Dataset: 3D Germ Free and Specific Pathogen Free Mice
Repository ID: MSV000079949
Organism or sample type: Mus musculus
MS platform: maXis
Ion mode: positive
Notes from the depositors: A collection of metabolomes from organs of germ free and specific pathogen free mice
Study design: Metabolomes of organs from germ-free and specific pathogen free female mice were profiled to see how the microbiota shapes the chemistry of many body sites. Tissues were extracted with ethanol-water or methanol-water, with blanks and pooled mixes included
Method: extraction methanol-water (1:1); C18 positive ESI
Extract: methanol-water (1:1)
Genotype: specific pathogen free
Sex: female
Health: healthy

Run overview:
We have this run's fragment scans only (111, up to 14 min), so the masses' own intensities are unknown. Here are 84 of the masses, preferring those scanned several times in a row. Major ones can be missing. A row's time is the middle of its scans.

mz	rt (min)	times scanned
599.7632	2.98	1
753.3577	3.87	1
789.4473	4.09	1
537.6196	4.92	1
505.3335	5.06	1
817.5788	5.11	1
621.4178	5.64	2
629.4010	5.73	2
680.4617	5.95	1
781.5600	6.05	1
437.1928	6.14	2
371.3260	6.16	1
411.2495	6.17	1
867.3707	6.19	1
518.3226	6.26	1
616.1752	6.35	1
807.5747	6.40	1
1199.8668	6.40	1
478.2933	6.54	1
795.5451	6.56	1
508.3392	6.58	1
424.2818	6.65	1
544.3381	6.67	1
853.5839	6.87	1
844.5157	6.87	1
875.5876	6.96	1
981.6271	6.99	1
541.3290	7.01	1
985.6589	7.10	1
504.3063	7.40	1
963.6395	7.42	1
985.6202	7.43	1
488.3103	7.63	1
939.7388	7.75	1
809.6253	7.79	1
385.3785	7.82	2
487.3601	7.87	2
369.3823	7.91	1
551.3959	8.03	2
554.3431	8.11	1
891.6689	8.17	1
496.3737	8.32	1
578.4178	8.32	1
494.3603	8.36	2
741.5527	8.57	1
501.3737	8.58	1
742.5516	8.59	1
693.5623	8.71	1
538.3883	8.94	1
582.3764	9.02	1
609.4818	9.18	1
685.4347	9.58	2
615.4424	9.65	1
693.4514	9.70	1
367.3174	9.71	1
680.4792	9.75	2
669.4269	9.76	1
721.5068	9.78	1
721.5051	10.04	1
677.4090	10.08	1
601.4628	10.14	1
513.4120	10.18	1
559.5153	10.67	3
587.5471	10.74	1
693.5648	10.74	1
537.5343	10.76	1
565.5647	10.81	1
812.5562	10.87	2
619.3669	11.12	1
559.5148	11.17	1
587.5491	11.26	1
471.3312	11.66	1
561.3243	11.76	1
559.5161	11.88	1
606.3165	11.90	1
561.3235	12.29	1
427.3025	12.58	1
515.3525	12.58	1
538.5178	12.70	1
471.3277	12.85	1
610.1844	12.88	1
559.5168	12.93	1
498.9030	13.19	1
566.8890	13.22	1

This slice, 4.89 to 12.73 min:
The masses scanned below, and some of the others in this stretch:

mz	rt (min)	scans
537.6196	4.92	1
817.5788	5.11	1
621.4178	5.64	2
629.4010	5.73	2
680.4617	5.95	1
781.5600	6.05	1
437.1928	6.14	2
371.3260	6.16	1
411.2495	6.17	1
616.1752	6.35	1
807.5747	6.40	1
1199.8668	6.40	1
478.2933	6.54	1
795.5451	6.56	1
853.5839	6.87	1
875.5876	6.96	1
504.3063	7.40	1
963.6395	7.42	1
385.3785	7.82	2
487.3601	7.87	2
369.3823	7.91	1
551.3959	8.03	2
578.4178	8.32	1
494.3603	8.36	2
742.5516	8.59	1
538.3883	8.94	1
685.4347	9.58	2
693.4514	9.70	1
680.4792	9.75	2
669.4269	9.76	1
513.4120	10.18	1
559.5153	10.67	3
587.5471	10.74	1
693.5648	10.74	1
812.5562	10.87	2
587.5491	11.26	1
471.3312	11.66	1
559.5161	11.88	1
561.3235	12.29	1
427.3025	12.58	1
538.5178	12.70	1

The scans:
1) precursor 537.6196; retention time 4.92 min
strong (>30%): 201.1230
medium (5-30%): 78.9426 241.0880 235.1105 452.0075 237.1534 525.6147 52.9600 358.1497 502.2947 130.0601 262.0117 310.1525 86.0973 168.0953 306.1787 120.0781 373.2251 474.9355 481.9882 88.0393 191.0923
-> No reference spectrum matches. Formula: undetermined. Low-mass fragments fit 88.0393 C3H6NO2+, 86.0973 C5H12N+.

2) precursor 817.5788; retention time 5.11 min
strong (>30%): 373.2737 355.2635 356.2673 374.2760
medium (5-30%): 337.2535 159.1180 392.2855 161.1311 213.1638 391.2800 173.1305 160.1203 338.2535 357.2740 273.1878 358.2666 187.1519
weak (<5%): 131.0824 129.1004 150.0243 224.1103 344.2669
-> Ion formula probably C48H81O10+. (p = 0.72).
Peak assignments:
- 213.1638: C16H21+
- 337.2535: C24H33O+
- 355.2635: C24H35O2+
- 373.2737: C24H37O3+

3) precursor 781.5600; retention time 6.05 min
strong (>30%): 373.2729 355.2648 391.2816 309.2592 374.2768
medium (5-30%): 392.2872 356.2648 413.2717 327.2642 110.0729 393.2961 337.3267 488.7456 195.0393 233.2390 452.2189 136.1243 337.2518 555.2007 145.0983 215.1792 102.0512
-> Ion formula C48H77O8+; adduct and structure open. (p = 0.98).
Peak assignments:
- 215.1792: C16H23+
- 309.2592: C23H33+
- 337.2518: C24H33O+
- 355.2648: C24H35O2+
- 373.2729: C24H37O3+

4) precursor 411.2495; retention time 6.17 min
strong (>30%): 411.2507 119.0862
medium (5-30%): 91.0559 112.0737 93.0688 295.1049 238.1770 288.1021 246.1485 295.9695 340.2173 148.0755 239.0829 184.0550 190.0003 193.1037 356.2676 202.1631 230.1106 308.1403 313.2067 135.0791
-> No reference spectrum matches. Formula: undetermined. Low-mass fragments fit 119.0862 C9H11+.

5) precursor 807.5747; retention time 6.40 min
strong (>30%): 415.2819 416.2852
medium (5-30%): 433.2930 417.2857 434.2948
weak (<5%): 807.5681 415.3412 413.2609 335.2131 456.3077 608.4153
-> Ion formula C48H80NaO8+; adduct and structure open. (p = 0.97).
Peak assignments:
- 415.3412: C24H47O5+
- 807.5681: C48H80NaO8+ (precursor)

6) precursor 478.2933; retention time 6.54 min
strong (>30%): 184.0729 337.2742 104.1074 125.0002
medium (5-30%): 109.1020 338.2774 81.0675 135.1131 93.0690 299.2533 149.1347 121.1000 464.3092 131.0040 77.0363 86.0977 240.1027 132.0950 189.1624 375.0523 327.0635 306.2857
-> Ion formula C23H45NO7P+; adduct and structure open. (p = 0.91). Likely class: Glycerophospholipids.
Peak assignments:
- 93.0690: C7H9+
- 104.1074: C5H14NO+
- 109.1020: C8H13+
- 125.0002: C2H6O4P+
- 184.0729: C5H15NO4P+
- 240.1027: C15H14NO2+
- 337.2742: C21H37O3+

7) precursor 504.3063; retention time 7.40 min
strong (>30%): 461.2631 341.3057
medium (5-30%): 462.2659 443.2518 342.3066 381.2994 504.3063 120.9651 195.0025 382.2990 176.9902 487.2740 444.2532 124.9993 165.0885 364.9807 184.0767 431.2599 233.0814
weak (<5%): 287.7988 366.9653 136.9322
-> Ion formula C23H48NNaO7P+; adduct and structure open. (p = 1.00). Likely class: Glycerophospholipids.
Peak assignments:
- 165.0885: C8H14NaO2+
- 184.0767: C12H10NO+
- 195.0025: C3H9NaO6P+
- 341.3057: C21H41O3+
- 381.2994: C21H42NaO4+
- 443.2518: C21H41NaO6P+ (loss of C2H7NO)
- 461.2631: C21H43NaO7P+ (loss of C2H5N)
- 504.3063: C23H48NNaO7P+ (precursor)

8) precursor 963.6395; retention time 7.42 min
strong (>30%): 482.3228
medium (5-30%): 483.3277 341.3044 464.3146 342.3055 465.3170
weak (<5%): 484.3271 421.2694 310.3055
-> Ion formula C46H97N2O14P2+; adduct and structure open. (p = 0.95). Likely class: Glycerophospholipids.
Peak assignments:
- 341.3044: C21H41O3+
- 482.3228: C23H49NO7P+

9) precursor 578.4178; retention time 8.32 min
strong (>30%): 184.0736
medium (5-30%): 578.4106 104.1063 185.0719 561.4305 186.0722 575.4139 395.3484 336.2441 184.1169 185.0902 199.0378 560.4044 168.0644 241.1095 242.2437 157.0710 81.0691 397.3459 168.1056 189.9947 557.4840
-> Level 3: LPC 22:1 | C30H60NO7P | [M+H]+.
Peak assignments:
- 81.0691: C6H9+
- 104.1063: C5H14NO+
- 184.0736: C5H15NO4P+
- 397.3459: C28H45O+
- 560.4044: C30H59NO6P+ (loss of H2O)

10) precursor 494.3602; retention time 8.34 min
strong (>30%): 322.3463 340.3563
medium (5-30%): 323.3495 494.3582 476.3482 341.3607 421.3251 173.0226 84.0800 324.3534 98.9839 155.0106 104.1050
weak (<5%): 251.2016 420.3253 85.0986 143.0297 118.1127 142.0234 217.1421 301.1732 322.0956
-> C25H52NO6P, [M+H]+: LPE O-20:1 or an isomer (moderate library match).
Peak assignments:
- 155.0106: C3H8O5P+
- 322.3463: C22H44N+
- 340.3563: C22H46NO+
- 420.3253: C22H47NO4P+ (loss of C3H6O2)
- 476.3482: C25H51NO5P+ (loss of H2O)
- 494.3582: C25H53NO6P+ (precursor)

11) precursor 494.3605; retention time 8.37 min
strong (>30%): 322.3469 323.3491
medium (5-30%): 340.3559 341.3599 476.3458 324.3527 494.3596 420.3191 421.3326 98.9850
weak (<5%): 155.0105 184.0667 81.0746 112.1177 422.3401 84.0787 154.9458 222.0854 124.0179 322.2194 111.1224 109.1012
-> Lipid LPE O-20:1 (C25H52NO6P, [M+H]+); chains and positions are not fixed. (p = 0.94).
Peak assignments:
- 98.9850: H4O4P+
- 155.0105: C3H8O5P+
- 322.3469: C22H44N+
- 340.3559: C22H46NO+
- 494.3596: C25H53NO6P+ (precursor)

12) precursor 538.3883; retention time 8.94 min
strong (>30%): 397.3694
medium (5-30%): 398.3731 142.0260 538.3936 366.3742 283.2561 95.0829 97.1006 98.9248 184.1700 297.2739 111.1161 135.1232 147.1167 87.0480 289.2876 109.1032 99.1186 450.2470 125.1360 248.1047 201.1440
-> Fragments are those of a lysophosphatidylethanolamine. Mass fits LPE 22:0, C27H56NO7P, as [M+H]+.
Peak assignments:
- 97.1006: C7H13+
- 111.1161: C8H15+
- 142.0260: C2H9NO4P+
- 147.1167: C11H15+
- 184.1700: C11H22NO+
- 248.1047: C10H19NO4P+
- 289.2876: C21H37+
- 366.3742: C24H48NO+
- 397.3694: C25H49O3+

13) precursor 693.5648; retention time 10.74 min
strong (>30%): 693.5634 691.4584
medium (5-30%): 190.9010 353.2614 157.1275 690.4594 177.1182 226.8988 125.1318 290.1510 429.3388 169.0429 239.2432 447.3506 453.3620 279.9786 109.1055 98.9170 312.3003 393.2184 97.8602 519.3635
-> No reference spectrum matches. Formula: undetermined. Low-mass fragments fit 125.1318 C9H17+.

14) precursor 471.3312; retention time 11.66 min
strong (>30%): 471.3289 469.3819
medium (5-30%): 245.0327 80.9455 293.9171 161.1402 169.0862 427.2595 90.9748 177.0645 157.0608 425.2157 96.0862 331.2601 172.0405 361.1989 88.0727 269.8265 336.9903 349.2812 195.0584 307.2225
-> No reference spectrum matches. Formula: undetermined. Low-mass fragments fit 161.1402 C6H17N4O+, 157.0608 C6H9N2O3+.

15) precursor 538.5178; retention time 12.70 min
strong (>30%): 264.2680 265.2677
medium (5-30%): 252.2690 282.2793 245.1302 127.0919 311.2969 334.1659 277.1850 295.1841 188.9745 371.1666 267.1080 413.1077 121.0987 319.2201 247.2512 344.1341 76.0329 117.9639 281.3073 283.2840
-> Fragments are those of a ceramide. Mass fits Cer 18:1;O2/16:0, C34H67NO3, as [M+H]+.
Peak assignments:
- 252.2690: C17H34N+
- 264.2680: C18H34N+
- 282.2793: C18H36NO+

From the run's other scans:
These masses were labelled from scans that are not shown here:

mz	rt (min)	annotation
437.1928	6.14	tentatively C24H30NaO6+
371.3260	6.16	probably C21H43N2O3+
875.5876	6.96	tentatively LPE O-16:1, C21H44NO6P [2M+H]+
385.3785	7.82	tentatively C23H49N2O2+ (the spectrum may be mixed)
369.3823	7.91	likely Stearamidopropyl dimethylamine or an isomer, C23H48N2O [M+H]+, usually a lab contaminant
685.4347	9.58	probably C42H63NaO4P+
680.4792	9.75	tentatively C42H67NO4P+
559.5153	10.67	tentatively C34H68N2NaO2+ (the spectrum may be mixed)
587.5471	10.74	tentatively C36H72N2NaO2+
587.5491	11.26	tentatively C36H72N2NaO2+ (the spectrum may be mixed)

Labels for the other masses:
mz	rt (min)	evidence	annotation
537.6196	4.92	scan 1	unknown
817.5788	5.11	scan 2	tentatively C48H81O10+
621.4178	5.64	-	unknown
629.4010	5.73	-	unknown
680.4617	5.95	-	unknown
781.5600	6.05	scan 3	C48H77O8+
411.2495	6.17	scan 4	unknown
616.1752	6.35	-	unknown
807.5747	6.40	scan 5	C48H80NaO8+
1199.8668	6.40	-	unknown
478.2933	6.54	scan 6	C23H45NO7P+
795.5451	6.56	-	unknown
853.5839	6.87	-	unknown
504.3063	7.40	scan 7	C23H48NNaO7P+
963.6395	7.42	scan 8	C46H97N2O14P2+
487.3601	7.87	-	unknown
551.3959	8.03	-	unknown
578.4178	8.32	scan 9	LPC 22:1, C30H60NO7P [M+H]+
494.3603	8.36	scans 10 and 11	LPE O-20:1, C25H52NO6P [M+H]+
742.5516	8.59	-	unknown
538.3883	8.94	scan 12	LPE 22:0, C27H56NO7P [M+H]+
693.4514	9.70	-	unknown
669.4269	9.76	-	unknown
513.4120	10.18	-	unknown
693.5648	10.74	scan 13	unknown
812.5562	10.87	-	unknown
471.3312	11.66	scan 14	unknown
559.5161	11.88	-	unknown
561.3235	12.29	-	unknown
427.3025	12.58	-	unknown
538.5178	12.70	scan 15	Cer 18:1;O2/16:0, C34H67NO3 [M+H]+